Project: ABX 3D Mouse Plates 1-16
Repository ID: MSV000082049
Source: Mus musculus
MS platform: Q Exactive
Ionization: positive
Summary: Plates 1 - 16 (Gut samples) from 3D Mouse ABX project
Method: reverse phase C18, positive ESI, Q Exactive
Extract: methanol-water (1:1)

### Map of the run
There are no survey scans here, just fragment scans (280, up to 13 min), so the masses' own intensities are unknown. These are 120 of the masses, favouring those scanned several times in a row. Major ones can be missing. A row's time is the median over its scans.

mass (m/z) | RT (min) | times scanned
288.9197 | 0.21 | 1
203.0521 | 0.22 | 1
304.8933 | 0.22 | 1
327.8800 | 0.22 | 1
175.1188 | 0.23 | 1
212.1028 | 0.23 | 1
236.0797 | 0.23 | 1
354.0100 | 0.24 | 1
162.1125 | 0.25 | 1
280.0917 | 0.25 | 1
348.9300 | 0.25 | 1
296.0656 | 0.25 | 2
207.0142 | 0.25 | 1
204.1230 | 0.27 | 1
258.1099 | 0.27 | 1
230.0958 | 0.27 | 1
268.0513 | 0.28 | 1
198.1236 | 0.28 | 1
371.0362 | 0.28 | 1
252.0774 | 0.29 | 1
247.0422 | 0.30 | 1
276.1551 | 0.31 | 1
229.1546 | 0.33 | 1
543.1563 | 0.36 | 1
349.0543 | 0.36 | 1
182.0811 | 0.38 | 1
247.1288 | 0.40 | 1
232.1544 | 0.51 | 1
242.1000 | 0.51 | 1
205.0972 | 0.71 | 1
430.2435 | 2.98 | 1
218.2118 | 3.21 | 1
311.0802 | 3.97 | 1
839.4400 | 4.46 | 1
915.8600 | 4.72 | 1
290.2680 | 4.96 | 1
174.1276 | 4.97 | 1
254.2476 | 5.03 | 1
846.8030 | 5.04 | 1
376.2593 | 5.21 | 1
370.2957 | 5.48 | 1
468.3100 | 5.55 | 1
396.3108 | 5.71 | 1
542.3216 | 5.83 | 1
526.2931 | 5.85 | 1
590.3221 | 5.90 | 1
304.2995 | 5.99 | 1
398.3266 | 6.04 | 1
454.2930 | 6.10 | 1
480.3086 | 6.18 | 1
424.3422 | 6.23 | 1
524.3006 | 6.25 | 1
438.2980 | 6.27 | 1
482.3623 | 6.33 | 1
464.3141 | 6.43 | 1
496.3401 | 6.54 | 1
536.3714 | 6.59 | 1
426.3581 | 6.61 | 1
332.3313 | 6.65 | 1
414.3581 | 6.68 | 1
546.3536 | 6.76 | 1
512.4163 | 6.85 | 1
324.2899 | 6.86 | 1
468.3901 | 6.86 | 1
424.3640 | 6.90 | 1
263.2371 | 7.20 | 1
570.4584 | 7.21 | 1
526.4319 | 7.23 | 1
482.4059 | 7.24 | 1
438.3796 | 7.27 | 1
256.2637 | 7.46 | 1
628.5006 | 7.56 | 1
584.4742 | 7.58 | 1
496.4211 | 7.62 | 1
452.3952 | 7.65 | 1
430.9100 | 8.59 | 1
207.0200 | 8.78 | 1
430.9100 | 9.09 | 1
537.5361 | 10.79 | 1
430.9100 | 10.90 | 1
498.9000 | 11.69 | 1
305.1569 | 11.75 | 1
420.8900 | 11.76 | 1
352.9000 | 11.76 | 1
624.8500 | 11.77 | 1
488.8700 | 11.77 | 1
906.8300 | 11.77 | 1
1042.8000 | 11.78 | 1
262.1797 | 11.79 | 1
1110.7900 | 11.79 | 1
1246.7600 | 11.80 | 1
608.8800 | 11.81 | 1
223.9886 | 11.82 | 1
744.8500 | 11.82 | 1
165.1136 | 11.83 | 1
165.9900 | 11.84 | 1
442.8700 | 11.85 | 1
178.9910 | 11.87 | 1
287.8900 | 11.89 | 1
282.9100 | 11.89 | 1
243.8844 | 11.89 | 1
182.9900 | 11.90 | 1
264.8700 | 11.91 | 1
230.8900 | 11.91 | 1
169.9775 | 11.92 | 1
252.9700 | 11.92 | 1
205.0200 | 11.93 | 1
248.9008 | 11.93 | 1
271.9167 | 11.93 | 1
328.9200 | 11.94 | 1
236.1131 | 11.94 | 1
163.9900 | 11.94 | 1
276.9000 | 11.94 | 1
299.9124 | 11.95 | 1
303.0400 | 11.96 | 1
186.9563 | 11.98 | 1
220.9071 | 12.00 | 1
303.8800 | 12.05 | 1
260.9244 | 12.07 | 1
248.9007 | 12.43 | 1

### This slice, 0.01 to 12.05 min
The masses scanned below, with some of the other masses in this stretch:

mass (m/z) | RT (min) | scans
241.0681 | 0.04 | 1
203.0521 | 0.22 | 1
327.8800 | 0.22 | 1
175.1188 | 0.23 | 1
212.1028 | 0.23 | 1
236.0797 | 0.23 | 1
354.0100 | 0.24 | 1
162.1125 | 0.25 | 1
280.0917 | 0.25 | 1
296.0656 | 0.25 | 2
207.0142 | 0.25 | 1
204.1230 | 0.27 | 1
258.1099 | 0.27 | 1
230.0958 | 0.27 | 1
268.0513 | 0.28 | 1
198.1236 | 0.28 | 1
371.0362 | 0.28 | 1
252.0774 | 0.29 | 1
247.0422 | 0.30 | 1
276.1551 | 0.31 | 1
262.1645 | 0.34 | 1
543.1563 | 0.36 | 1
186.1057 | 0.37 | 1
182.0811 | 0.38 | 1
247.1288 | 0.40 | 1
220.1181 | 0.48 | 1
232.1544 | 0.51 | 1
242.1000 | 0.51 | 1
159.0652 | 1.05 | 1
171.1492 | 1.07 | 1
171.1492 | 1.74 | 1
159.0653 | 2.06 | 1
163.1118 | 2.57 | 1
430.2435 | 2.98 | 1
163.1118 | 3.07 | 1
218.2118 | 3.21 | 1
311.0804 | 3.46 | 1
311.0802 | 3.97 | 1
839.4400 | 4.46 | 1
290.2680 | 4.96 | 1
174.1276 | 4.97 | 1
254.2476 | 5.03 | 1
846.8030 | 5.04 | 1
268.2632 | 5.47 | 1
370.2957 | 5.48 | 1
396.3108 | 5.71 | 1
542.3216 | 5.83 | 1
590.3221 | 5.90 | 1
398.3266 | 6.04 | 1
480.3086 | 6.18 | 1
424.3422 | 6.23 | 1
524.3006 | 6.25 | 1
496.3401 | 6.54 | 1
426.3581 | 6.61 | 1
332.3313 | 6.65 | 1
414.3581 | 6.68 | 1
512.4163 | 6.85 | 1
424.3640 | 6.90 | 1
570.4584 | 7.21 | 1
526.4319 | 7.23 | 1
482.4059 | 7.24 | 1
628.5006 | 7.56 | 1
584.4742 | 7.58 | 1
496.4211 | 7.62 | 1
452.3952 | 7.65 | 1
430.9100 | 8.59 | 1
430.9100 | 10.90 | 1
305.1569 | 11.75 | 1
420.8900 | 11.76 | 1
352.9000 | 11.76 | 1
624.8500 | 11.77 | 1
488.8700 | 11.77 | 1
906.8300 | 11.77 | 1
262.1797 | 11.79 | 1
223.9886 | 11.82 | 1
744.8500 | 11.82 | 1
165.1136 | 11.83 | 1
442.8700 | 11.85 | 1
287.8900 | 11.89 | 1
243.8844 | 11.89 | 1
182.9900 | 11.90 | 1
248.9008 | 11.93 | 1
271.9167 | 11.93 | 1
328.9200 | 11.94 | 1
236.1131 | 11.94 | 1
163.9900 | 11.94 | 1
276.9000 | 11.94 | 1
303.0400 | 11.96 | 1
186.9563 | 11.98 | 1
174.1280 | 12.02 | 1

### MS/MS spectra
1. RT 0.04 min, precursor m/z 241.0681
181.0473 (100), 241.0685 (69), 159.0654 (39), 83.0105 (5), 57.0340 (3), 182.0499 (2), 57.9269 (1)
triacetin, CC(=O)OCC(COC(C)=O)OC(C)=O or a close isomer (C9H14O6, [M+Na]+).
Fragment ions:
83.0105 C2H4NaO2+ loss of C7H10O4
159.0654 C7H11O4+ loss of C2H3NaO2
181.0473 C7H10NaO4+ loss of C2H4O2
241.0685 precursor
Structure candidates for C9H14O6 [M+Na]+, most likely first:
0.45 triacetin, CC(=O)OCC(COC(C)=O)OC(C)=O
0.55 something else

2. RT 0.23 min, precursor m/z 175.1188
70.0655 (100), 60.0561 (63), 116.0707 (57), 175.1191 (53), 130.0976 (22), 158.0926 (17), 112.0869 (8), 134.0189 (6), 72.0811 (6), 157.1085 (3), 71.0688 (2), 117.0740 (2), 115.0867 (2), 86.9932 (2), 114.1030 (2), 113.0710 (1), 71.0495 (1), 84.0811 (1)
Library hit: Arginine; C6H14N4O2; [M+H]+; N=C(N)NCCCC(N)C(=O)O.
Fragment ions:
70.0655 C4H8N+ loss of C2H7N3O2
72.0811 C4H10N+ loss of C2H5N3O2
112.0869 C5H10N3+ loss of CH5NO2
113.0710 C5H9N2O+ loss of CH6N2O
114.1030 C5H12N3+ loss of CH3NO2
115.0867 C5H11N2O+ loss of CH4N2O
116.0707 C5H10NO2+ loss of CH5N3
130.0976 C5H12N3O+ loss of CH3NO
157.1085 C6H13N4O+ loss of H2O
158.0926 C6H12N3O2+ loss of NH3
175.1191 precursor

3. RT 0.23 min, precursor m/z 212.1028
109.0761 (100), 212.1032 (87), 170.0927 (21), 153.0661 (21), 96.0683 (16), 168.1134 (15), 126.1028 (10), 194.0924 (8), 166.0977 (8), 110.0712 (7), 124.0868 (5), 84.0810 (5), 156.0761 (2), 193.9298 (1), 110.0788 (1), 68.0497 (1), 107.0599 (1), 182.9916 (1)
[M+H]+ of C9H13N3O3, probably N-Acetyl-3-methylhistidine, CC(=O)NC(Cc1cncn1C)C(=O)O.
Fragment ions:
84.0810 C5H10N+ loss of C4H4N2O3
109.0761 C6H9N2+ loss of C3H5NO3
110.0712 C5H8N3+ histidine immonium
124.0868 C6H10N3+ loss of C3H4O3
126.1028 C6H12N3+ loss of C3H2O3
153.0661 C7H9N2O2+ loss of C2H5NO
166.0977 C8H12N3O+ loss of CH2O2
168.1134 C8H14N3O+ loss of CO2
170.0927 C7H12N3O2+ loss of C2H2O
194.0924 C9H12N3O2+ loss of H2O
212.1032 precursor
Structure candidates for C9H13N3O3 [M+H]+, most likely first:
0.71 N-Acetyl-3-methylhistidine, CC(=O)NC(Cc1cncn1C)C(=O)O
0.07 N-Acetyl-1-methyl-histidine, CC(=O)NC(Cc1cn(C)cn1)C(=O)O
0.22 something else

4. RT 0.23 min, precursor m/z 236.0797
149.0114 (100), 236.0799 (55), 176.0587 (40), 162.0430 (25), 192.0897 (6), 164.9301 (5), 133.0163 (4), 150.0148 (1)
Tentatively Hercynine, C[N+](C)(C)C(Cc1cnc[nH]1)C(=O)[O-] (C9H15N3O2, [M+K]+). This ion alone may not settle the call.
Fragment ions:
149.0114 C5H6KN2O+ loss of C4H9NO
162.0430 C6H9KN3+ loss of C3H6O2
176.0587 C7H11KN3+ loss of C2H4O2
192.0897 C8H15KN3+ loss of CO2
236.0799 precursor

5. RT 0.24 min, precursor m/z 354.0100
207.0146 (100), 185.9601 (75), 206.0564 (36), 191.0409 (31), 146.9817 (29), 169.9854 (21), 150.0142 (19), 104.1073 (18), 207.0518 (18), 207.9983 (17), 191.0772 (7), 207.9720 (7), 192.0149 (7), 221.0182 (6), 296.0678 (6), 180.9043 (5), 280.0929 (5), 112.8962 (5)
Ion formula C10H10N3NaO8P+; adduct and structure open. This ion alone may not settle the call.

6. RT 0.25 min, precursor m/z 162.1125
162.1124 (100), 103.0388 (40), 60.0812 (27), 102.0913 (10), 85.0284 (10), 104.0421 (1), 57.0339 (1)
Ion formula C7H16NO3+; adduct and structure open.
Fragment ions:
60.0812 C3H10N+ loss of C4H6O3
85.0284 C4H5O2+
102.0913 C5H12NO+ loss of C2H4O2
103.0388 C4H7O3+ loss of C3H9N
162.1124 precursor

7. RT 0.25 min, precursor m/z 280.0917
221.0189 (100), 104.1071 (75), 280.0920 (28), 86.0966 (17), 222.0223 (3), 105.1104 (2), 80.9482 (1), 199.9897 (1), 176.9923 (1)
[M+Na]+ of C8H20NO6P: Glycero-3-phosphocholine, C[N+](C)(C)CCOP(=O)([O-])OCC(O)CO.
Fragment ions:
86.0966 C5H12N+ loss of C3H8NaO6P
104.1071 C5H14NO+ choline
221.0189 C5H11NaO6P+ loss of C3H9N
280.0920 precursor
Structure candidates for C8H20NO6P [M+Na]+, most likely first:
0.98 Glycero-3-phosphocholine, C[N+](C)(C)CCOP(=O)([O-])OCC(O)CO
0.02 something else

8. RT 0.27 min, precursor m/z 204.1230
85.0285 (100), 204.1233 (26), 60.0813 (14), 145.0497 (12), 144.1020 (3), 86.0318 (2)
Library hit: Acetylcarnitine; C9H18NO4; [M]+; CC(=O)OC(CC(=O)O)C[N+](C)(C)C. Lipid shorthand: CAR 2:0.
Fragment ions:
60.0813 C3H10N+ protonated trimethylamine
85.0285 C4H5O2+ acylcarnitine marker
144.1020 C7H14NO2+ loss of C2H4O2
145.0497 C6H9O4+ loss of C3H9N
204.1233 precursor

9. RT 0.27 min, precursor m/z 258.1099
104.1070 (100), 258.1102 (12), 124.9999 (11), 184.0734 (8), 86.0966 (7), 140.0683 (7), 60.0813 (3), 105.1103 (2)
Comes out with scan 7, and together they fit one molecule, C8H20NO6P, as [M+Na]+ there and [M+H]+ here. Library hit: Glycero-3-phosphocholine; C8H20NO6P; [M+H]+; C[N+](C)(C)CCOP(=O)([O-])OCC(O)CO.
Fragment ions:
60.0813 C3H10N+ loss of C5H11O6P
86.0966 C5H12N+ loss of C3H9O6P
104.1070 C5H14NO+ loss of C3H7O5P
124.9999 C2H6O4P+ loss of C6H15NO2
184.0734 C5H15NO4P+ loss of C3H6O2
258.1102 precursor

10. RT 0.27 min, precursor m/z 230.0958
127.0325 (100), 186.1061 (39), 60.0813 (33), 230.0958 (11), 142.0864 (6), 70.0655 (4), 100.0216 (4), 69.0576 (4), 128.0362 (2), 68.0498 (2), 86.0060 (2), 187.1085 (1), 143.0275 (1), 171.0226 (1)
[M+H]+ of Ergothioneine (C9H15N3O2S); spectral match. C[N+](C)(C)C(Cc1c[nH]c(=S)[nH]1)C(=O)[O-].
Fragment ions:
60.0813 C3H10N+ protonated trimethylamine
68.0498 C4H6N+ loss of C5H10N2O2S
86.0060 C3H4NS+ loss of C6H12N2O2
100.0216 C4H6NS+ loss of C5H10N2O2
127.0325 C5H7N2S+ loss of C4H9NO2
143.0275 C5H7N2OS+ loss of C4H9NO
171.0226 C6H7N2O2S+ loss of C3H9N
186.1061 C8H16N3S+ loss of CO2
230.0958 precursor

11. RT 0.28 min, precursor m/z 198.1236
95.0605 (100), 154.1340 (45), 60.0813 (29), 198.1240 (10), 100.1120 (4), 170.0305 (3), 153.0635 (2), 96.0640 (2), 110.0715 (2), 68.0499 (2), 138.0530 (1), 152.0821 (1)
Comes out with scan 4, and the two masses fit one molecule, C9H15N3O2, as [M+K]+ there and [M+H]+ here. [M+H]+ of C9H15N3O2, probably Hercynine, C[N+](C)(C)C(Cc1cnc[nH]1)C(=O)[O-].
Fragment ions:
60.0813 C3H10N+ protonated trimethylamine
95.0605 C5H7N2+ loss of C4H9NO2
100.1120 C6H14N+ loss of C3H2N2O2
154.1340 C8H16N3+ loss of CO2
198.1240 precursor
Structure candidates for C9H15N3O2 [M+H]+, most likely first:
0.71 Hercynine, C[N+](C)(C)C(Cc1cnc[nH]1)C(=O)[O-]
0.29 something else

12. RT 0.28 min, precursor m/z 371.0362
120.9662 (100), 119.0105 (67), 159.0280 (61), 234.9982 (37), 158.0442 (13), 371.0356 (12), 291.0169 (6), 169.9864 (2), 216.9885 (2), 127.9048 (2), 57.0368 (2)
[M+Na]+ of Inosine-5'-monophosphate (C10H13N4O8P); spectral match. O=P(O)(O)OCC1OC(n2cnc3c(O)ncnc32)C(O)C1O.
Fragment ions:
119.0105 C5H4NaO2+
371.0356 precursor

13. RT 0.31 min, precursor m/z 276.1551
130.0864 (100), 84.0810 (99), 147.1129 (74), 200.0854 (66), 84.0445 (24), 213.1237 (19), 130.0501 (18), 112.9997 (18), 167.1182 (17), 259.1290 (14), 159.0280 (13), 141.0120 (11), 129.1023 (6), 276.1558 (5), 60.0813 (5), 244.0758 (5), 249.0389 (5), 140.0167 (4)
C11H21N3O5, [M+H]+: NC(CCCCNC(=O)CCC(N)C(=O)O)C(=O)O or an isomer (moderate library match).
Fragment ions:
84.0445 C4H6NO+ loss of C7H16N2O4
84.0810 C5H10N+ loss of C6H12N2O5
129.1023 C6H13N2O+ loss of C5H9NO4
130.0501 C5H8NO3+ loss of C6H14N2O2
130.0864 C6H12NO2+ loss of C5H10N2O3
147.1129 C6H15N2O2+ loss of C5H7NO3
167.1182 C9H15N2O+ loss of C2H7NO4
213.1237 C10H17N2O3+ loss of CH5NO2
259.1290 C11H19N2O5+ loss of NH3
276.1558 precursor

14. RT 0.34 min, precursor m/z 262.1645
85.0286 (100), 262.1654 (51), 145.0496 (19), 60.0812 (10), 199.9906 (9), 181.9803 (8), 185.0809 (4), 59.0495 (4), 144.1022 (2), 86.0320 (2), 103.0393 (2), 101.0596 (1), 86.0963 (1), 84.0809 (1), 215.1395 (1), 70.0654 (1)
acylcarnitine; CAR 5:0;O; C12H23NO5; [M+H]+. Only the carbons, unsaturation and extra oxygens of the chain are known.
Fragment ions:
60.0812 C3H10N+
85.0286 C4H5O2+ loss of C8H19NO3
145.0496 C6H9O4+ loss of C6H15NO
262.1654 precursor

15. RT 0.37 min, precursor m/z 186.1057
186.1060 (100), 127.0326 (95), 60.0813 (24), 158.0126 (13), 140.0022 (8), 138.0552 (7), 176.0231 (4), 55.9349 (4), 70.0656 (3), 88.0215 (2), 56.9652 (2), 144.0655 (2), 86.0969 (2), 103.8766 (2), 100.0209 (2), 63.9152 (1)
Ion formula C8H16N3S+; adduct and structure open.
Fragment ions:
60.0813 C3H10N+ loss of C5H6N2S
127.0326 C5H7N2S+ loss of C3H9N
186.1060 precursor
Structure candidates for C8H16N3S [M]+, most likely first:
0.26 C[N+](C)(C)CCc1c[nH]c(=S)[nH]1
0.74 something else

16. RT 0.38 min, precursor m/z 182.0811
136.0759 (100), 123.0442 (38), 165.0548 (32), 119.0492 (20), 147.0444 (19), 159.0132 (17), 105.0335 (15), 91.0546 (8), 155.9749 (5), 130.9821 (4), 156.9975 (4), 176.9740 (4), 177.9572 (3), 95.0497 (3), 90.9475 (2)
Level 2: Tyrosine | C9H11NO3 | [M+H]+ | O=C(O)C(N)Cc1ccc(O)cc1.
Fragment ions:
91.0546 C7H7+ loss of C2H5NO3
95.0497 C6H7O+ loss of C3H5NO2
119.0492 C8H7O+ loss of CH5NO2
123.0442 C7H7O2+ loss of C2H5NO
136.0759 C8H10NO+ loss of CH2O2
147.0444 C9H7O2+ loss of H2O + NH3
165.0548 C9H9O3+ loss of NH3

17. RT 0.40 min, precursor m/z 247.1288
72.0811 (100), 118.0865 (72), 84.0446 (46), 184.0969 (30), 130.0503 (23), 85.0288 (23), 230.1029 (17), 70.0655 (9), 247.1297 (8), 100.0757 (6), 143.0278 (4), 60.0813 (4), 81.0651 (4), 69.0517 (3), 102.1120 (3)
C10H19N2O5+; most likely C10H18N2O5 as [M+H]+. No structure assigned.
Fragment ions:
60.0813 C3H10N+ loss of C7H9NO5
70.0655 C4H8N+ loss of C6H11NO5
72.0811 C4H10N+ loss of C6H9NO5
84.0446 C4H6NO+ loss of C6H13NO4
85.0288 C4H5O2+ loss of C6H14N2O3
100.0757 C5H10NO+ loss of C5H9NO4
118.0865 C5H12NO2+ loss of C5H7NO3
130.0503 C5H8NO3+ loss of C5H11NO2
184.0969 C9H14NO3+ loss of CH5NO2
230.1029 C10H16NO5+ loss of NH3
247.1297 precursor
Structure candidates for C10H18N2O5 [M+H]+, most likely first:
0.47 gamma-glutamylvaline, CC(C)C(NC(=O)CCC(N)C(=O)O)C(=O)O
0.06 H-glu-val-oh, CC(C)C(NC(=O)C(N)CCC(=O)O)C(=O)O
0.05 2-amino-5-[[(1S)-1-carboxybutyl]amino]-5-oxopentanoic acid, CCCC(NC(=O)CCC(N)C(=O)O)C(=O)O
0.42 something else

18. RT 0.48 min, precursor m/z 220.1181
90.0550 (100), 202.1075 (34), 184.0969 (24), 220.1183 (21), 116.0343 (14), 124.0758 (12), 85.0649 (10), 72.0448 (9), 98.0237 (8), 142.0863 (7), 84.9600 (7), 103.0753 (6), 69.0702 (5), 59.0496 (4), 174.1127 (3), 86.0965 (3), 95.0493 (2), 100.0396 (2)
Putatively pantothenic acid (C9H17NO5, [M+H]+): CC(C)(CO)C(O)C(=O)NCCC(=O)O.
Fragment ions:
59.0496 C3H7O+ loss of C6H11NO4
69.0702 C5H9+ loss of C4H9NO5
72.0448 C3H6NO+ loss of C6H12O4
85.0649 C5H9O+ loss of C4H9NO4
86.0965 C5H12N+ loss of C4H6O5
90.0550 C3H8NO2+ loss of C6H10O3
95.0493 C6H7O+
98.0237 C4H4NO2+
100.0396 C4H6NO2+ loss of C5H12O3
103.0753 C5H11O2+ loss of C4H7NO3
116.0343 C4H6NO3+ loss of C5H12O2
124.0758 C7H10NO+
142.0863 C7H12NO2+ loss of C2H6O3
174.1127 C8H16NO3+ loss of CH2O2
184.0969 C9H14NO3+ loss of 2 H2O
202.1075 C9H16NO4+ loss of H2O
220.1183 precursor

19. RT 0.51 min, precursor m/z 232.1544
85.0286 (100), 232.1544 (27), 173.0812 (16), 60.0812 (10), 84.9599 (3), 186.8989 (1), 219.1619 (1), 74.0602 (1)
Lipid: CAR 4:0 (C11H21NO4, [M+H]+).
Fragment ions:
60.0812 C3H10N+ loss of C8H12O4
85.0286 C4H5O2+ loss of C7H17NO2
173.0812 C8H13O4+ loss of C3H9N
232.1544 precursor

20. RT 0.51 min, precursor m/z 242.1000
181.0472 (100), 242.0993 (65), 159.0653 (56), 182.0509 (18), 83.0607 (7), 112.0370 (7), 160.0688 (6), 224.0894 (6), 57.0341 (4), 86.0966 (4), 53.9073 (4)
Comes out with scan 18, and together they fit one molecule, C9H17NO5, as [M+H]+ there and [M+Na]+ here. The ion is then C9H17NNaO5+.
Fragment ions:
112.0370 C3H7NNaO2+ loss of C6H10O3
159.0653 C7H11O4+ loss of C2H6NNaO
181.0472 C7H10NaO4+ loss of C2H7NO
224.0894 C9H15NNaO4+ loss of H2O
242.0993 precursor
Structure candidates for C9H17NO5 [M+Na]+, most likely first:
0.23 pantothenic acid, CC(C)(CO)C(O)C(=O)NCCC(=O)O
0.77 something else

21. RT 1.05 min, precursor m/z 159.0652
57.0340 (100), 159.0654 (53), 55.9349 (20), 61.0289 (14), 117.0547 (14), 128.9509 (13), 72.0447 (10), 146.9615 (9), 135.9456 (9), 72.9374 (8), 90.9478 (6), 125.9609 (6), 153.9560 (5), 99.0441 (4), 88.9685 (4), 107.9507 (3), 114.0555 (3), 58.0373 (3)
Ion formula C7H11O4+; adduct and structure open. May be an in-source fragment.
Fragment ions:
57.0340 C3H5O+ loss of C4H6O3
61.0289 C2H5O2+ loss of C5H6O2
99.0441 C5H7O2+ loss of C2H4O2
117.0547 C5H9O3+ loss of C2H2O
159.0654 precursor

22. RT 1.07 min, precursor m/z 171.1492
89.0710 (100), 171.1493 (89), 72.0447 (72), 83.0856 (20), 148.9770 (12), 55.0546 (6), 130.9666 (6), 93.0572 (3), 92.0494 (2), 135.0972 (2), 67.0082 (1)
C9H19N2O+; most likely C9H18N2O as [M+H]+. No structure assigned.
Fragment ions:
55.0546 C4H7+ loss of C5H12N2O
72.0447 C3H6NO+ loss of C6H13N
83.0856 C6H11+ loss of C3H8N2O
89.0710 C3H9N2O+ loss of C6H10
171.1493 precursor
Structure candidates for C9H18N2O [M+H]+, most likely first:
0.28 3-Cyclohexyl-1,1-dimethylurea, CN(C)C(=O)NC1CCCCC1
0.72 something else

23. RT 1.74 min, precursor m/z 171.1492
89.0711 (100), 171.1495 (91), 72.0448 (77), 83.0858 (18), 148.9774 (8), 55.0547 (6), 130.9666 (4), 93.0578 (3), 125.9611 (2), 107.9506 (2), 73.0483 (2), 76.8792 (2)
C9H19N2O+; most likely C9H18N2O as [M+H]+. No structure assigned.
Fragment ions:
55.0547 C4H7+ loss of C5H12N2O
72.0448 C3H6NO+ loss of C6H13N
83.0858 C6H11+ loss of C3H8N2O
89.0711 C3H9N2O+ loss of C6H10
171.1495 precursor
Structure candidates for C9H18N2O [M+H]+, most likely first:
0.28 3-Cyclohexyl-1,1-dimethylurea, CN(C)C(=O)NC1CCCCC1
0.72 something else

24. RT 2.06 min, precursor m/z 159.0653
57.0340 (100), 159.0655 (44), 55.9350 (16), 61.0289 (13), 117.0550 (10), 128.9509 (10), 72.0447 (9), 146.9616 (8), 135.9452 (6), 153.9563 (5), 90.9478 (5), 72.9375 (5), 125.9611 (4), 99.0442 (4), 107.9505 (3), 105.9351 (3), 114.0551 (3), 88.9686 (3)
Ion formula C7H11O4+; adduct and structure open. May be an in-source fragment.
Fragment ions:
57.0340 C3H5O+ loss of C4H6O3
61.0289 C2H5O2+ loss of C5H6O2
117.0550 C5H9O3+ loss of C2H2O
159.0655 precursor

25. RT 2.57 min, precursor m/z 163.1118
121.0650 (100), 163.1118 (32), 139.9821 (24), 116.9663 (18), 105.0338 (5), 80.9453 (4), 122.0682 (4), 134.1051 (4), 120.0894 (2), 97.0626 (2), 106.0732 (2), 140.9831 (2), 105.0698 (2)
C11H15O+; most likely C11H14O as [M+H]+. No structure assigned.
Fragment ions:
105.0338 C7H5O+ loss of C4H10
121.0650 C8H9O+ loss of C3H6
163.1118 precursor
Structure candidates for C11H14O [M+H]+, most likely first:
0.44 4'-Isopropylacetophenone, CC(=O)c1ccc(C(C)C)cc1
0.56 something else

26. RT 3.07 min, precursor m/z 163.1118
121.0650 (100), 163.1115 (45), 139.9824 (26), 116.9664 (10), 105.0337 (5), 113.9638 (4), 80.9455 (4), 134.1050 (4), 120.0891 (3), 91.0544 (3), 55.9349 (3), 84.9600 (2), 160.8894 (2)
C11H15O+; most likely C11H14O as [M+H]+. No structure assigned.
Fragment ions:
105.0337 C7H5O+ loss of C4H10
121.0650 C8H9O+ loss of C3H6
163.1115 precursor
Structure candidates for C11H14O [M+H]+, most likely first:
0.44 4'-Isopropylacetophenone, CC(=O)c1ccc(C(C)C)cc1
0.56 something else

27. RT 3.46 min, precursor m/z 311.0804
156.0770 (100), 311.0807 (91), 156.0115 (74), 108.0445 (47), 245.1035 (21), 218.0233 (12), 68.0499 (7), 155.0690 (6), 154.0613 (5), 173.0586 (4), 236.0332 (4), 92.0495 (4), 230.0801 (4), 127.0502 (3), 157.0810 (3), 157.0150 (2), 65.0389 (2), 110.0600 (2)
Level 2: Sulfadimethoxine | C12H14N4O4S | [M+H]+ | n1c(NS(=O)(=O)c2ccc(N)cc2)cc(OC)nc1OC Could also be Sulfadoxine (COc1ncnc(NS(=O)(=O)c2ccc(N)cc2)c1OC).
Fragment ions:
65.0389 C5H5+
92.0495 C6H6N+
108.0445 C6H6NO+
110.0600 C6H8NO+
127.0502 C5H7N2O2+ loss of C7H8N2O2S
154.0613 C6H8N3O2+ loss of C6H7NO2S
156.0115 C6H6NO2S+ loss of C6H9N3O2
156.0770 C6H10N3O2+ loss of C6H5NO2S
218.0233 C6H8N3O4S+ loss of C6H7N
245.1035 C12H13N4O2+ loss of H2O2S
311.0807 precursor

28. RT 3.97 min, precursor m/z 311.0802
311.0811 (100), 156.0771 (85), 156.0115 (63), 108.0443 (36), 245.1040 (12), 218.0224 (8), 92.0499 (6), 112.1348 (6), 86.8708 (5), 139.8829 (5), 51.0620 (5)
Neutral formula C12H14N4O4S ([M+H]+); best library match Sulfadimethoxine, SMILES COc1cc(NS(=O)(=O)c2ccc(N)cc2)nc(OC)n1.
Fragment ions:
108.0443 C6H6NO+
156.0115 C6H6NO2S+ loss of C6H9N3O2
156.0771 C6H10N3O2+ loss of C6H5NO2S
218.0224 C6H8N3O4S+ loss of C6H7N
245.1040 C12H13N4O2+ loss of H2O2S
311.0811 precursor

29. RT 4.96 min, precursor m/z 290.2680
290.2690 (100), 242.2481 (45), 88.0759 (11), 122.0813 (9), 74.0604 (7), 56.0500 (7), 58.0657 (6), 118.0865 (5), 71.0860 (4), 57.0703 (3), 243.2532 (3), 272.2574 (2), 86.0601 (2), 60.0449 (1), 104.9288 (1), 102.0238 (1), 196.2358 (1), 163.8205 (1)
C16H36NO3+; most likely C16H35NO3 as [M+H]+. No structure assigned.
Fragment ions:
56.0500 C3H6N+
57.0703 C4H9+
58.0657 C3H8N+
71.0860 C5H11+
74.0604 C3H8NO+
88.0759 C4H10NO+
118.0865 C5H12NO2+ loss of C11H24O
122.0813 C4H12NO3+ loss of C12H24
242.2481 C15H32NO+ loss of CH4O2
290.2690 precursor
Structure candidates for C16H35NO3 [M+H]+, most likely first:
0.49 N,N-bis(2-hydroxyethyl)dodecan-1-amine oxide, CCCCCCCCCCCC[N+]([O-])(CCO)CCO
0.51 something else

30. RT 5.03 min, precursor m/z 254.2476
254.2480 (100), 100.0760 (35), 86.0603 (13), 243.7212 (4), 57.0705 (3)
Ion formula C16H32NO+; adduct and structure open.
Fragment ions:
57.0705 C4H9+ loss of C12H23NO
86.0603 C4H8NO+ loss of C12H24
100.0760 C5H10NO+ loss of C11H22
254.2480 precursor

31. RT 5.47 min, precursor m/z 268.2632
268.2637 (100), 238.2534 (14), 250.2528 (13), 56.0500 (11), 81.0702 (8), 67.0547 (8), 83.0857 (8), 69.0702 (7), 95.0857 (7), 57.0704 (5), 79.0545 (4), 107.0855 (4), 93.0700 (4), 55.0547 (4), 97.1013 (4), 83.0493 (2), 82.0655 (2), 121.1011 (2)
Ion formula C17H34NO+; adduct and structure open.
Fragment ions:
55.0547 C4H7+
56.0500 C3H6N+
57.0704 C4H9+
67.0547 C5H7+
69.0702 C5H9+ loss of C12H25NO
79.0545 C6H7+
81.0702 C6H9+ loss of C11H25NO
82.0655 C5H8N+ loss of C12H26O
83.0493 C5H7O+ loss of C12H27N
83.0857 C6H11+ loss of C11H23NO
93.0700 C7H9+
95.0857 C7H11+ loss of C10H23NO
97.1013 C7H13+ loss of C10H21NO
107.0855 C8H11+
121.1011 C9H13+
238.2534 C16H32N+ loss of CH2O
250.2528 C17H32N+ loss of H2O
268.2637 precursor

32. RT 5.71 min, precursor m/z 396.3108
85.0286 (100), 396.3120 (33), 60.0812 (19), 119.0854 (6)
Ion formula C23H42NO4+; adduct and structure open. Class: Fatty Acyls.
Fragment ions:
60.0812 C3H10N+
85.0286 C4H5O2+
119.0854 C9H11+
396.3120 precursor

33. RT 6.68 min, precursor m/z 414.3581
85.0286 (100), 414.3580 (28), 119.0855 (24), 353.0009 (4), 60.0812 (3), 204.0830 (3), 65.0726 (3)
Ion formula C24H48NO4+; adduct and structure open.
Fragment ions:
85.0286 C4H5O2+
119.0855 C9H11+
414.3580 precursor

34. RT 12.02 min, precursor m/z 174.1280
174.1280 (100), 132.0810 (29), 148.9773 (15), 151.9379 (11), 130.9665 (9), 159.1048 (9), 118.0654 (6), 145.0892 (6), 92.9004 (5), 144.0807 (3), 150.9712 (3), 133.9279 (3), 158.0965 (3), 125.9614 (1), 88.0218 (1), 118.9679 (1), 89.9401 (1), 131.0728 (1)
Tentatively 2,2,4-Trimethyl-1,2-dihydroquinoline, CC1=CC(C)(C)Nc2ccccc21 (C12H15N, [M+H]+).
Fragment ions:
118.0654 C8H8N+ loss of C4H8
132.0810 C9H10N+ loss of C3H6
144.0807 C10H10N+ loss of C2H6
145.0892 C10H11N+•
158.0965 C11H12N+ loss of CH4
159.1048 C11H13N+•
174.1280 precursor
Structure candidates for C12H15N [M+H]+, most likely first:
0.52 2,2,4-Trimethyl-1,2-dihydroquinoline, CC1=CC(C)(C)Nc2ccccc21
0.05 2,2,3-trimethyl-1H-quinoline, CC1=Cc2ccccc2NC1(C)C
0.04 3,3-dimethyl-2-methylidene-1,4-dihydroquinoline, C=C1Nc2ccccc2CC1(C)C
0.39 something else

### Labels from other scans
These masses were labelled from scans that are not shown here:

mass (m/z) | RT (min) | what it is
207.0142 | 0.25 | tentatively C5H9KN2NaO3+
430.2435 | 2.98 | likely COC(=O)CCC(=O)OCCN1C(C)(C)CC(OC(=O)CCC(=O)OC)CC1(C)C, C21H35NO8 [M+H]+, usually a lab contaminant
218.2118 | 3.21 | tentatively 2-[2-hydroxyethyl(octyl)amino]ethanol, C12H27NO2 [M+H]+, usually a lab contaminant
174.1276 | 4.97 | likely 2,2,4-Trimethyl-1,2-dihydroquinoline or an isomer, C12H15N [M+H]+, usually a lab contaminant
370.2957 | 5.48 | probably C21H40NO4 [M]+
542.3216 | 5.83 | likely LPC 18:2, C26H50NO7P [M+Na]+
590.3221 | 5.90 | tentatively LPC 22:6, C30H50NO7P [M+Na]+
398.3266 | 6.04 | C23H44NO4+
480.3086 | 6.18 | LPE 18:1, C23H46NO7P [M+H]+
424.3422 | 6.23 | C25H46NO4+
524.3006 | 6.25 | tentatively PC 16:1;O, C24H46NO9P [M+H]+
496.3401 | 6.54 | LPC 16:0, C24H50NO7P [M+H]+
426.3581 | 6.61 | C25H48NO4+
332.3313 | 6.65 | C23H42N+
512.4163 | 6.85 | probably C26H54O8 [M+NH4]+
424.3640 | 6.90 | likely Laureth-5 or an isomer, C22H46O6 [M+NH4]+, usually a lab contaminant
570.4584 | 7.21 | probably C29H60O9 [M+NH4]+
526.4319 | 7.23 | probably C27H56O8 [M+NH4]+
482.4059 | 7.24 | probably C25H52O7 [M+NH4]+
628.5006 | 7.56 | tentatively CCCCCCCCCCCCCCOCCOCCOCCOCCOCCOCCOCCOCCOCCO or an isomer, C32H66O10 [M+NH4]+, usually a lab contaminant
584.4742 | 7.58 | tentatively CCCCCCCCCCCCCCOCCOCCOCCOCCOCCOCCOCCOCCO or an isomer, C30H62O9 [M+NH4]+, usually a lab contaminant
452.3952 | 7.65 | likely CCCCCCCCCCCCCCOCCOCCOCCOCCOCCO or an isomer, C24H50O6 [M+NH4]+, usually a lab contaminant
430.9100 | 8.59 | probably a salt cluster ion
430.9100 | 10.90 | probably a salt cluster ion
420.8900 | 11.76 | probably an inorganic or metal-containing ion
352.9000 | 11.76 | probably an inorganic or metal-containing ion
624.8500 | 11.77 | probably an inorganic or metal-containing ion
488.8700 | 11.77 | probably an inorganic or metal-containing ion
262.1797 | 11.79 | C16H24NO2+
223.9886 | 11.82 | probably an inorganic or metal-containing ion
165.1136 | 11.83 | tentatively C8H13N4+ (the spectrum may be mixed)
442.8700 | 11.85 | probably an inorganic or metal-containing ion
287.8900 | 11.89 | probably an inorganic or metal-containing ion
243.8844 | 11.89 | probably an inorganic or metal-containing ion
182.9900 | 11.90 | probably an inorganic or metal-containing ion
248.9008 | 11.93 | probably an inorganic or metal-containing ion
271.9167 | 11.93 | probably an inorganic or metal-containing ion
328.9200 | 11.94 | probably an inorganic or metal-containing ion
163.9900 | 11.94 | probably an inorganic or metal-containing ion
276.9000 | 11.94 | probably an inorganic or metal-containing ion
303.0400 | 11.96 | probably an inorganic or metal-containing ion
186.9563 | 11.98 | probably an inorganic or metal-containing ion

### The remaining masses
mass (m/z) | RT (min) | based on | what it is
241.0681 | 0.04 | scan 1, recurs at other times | triacetin or an isomer, C9H14O6 [M+Na]+ (perhaps background, or a peak's tail)
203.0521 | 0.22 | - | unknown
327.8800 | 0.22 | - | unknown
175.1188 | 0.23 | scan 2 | putatively Arginine, C6H14N4O2 [M+H]+
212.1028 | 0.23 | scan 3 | likely N-Acetyl-3-methylhistidine, C9H13N3O3 [M+H]+
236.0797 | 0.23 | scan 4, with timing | probably [M+K]+ of the molecule that gives 198.1236 (likely Hercynine)
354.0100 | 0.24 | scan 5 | probably C10H10N3NaO8P+
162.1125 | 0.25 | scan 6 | C7H16NO3+
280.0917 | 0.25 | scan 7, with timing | probably [M+Na]+ of the molecule that gives 258.1099 (putatively Glycero-3-phosphocholine)
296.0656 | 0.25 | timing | probably [M+K]+ of the molecule that gives 258.1099 (putatively Glycero-3-phosphocholine)
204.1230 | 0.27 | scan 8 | putatively Acetylcarnitine, C9H18NO4 [M]+
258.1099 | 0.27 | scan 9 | putatively Glycero-3-phosphocholine, C8H20NO6P [M+H]+
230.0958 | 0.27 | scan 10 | putatively Ergothioneine, C9H15N3O2S [M+H]+
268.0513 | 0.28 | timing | probably [M+K]+ of the molecule that gives 230.0958 (putatively Ergothioneine)
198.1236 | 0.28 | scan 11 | likely Hercynine, C9H15N3O2 [M+H]+
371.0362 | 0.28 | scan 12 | putatively Inosine-5'-monophosphate, C10H13N4O8P [M+Na]+
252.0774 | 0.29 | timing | probably [M+Na]+ of the molecule that gives 230.0958 (putatively Ergothioneine)
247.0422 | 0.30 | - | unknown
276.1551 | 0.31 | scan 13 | tentatively NC(CCCCNC(=O)CCC(N)C(=O)O)C(=O)O or an isomer, C11H21N3O5 [M+H]+
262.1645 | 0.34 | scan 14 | CAR 5:0;O, C12H23NO5 [M+H]+
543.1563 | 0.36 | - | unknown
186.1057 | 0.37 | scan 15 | C8H16N3S+
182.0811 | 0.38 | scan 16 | putatively Tyrosine, C9H11NO3 [M+H]+
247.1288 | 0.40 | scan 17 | probably C10H18N2O5 [M+H]+
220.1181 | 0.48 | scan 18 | putatively pantothenic acid, C9H17NO5 [M+H]+
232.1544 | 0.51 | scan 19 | CAR 4:0, C11H21NO4 [M+H]+
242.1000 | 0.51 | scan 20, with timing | probably [M+Na]+ of the molecule that gives 220.1181 (putatively pantothenic acid)
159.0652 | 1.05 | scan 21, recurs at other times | C7H11O4+ (perhaps background, or a peak's tail)
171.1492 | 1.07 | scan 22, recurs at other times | probably C9H18N2O [M+H]+ (perhaps background, or a peak's tail)
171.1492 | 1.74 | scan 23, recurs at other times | probably C9H18N2O [M+H]+ (perhaps background, or a peak's tail)
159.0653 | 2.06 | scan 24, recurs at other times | C7H11O4+ (perhaps background, or a peak's tail)
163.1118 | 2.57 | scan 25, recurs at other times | probably C11H14O [M+H]+ (perhaps background, or a peak's tail)
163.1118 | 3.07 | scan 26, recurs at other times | probably C11H14O [M+H]+ (perhaps background, or a peak's tail)
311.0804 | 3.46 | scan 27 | putatively Sulfadimethoxine or an isomer, C12H14N4O4S [M+H]+, often an added standard
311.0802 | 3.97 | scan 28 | putatively Sulfadimethoxine, C12H14N4O4S [M+H]+, often an added standard
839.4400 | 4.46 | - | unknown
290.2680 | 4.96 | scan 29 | probably C16H35NO3 [M+H]+
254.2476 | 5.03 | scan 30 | C16H32NO+
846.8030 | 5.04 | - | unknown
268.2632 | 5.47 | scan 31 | C17H34NO+
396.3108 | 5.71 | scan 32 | C23H42NO4+
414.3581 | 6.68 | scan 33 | C24H48NO4+
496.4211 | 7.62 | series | likely an ethoxylated polymer, in a series with steps of C2H4O
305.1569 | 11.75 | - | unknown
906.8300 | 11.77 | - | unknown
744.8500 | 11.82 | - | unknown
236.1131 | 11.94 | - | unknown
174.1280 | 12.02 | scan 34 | tentatively 2,2,4-Trimethyl-1,2-dihydroquinoline, C12H15N [M+H]+, usually a lab contaminant

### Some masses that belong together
- At 0.27 min, 3 masses probably come from one molecule, putatively Glycero-3-phosphocholine (C8H20NO6P): 258.1099 [M+H]+, 280.0917 [M+Na]+ and 296.0656 [M+K]+.
- At 0.27 min, 3 masses probably come from one molecule, putatively Ergothioneine (C9H15N3O2S): 230.0958 [M+H]+, 252.0774 [M+Na]+ and 268.0513 [M+K]+.
- At 0.28 min, 2 masses probably come from one molecule, likely Hercynine (C9H15N3O2): 198.1236 [M+H]+ and 236.0797 [M+K]+.
- At 0.48 min, 2 masses probably come from one molecule, putatively pantothenic acid (C9H17NO5): 220.1181 [M+H]+ and 242.1000 [M+Na]+.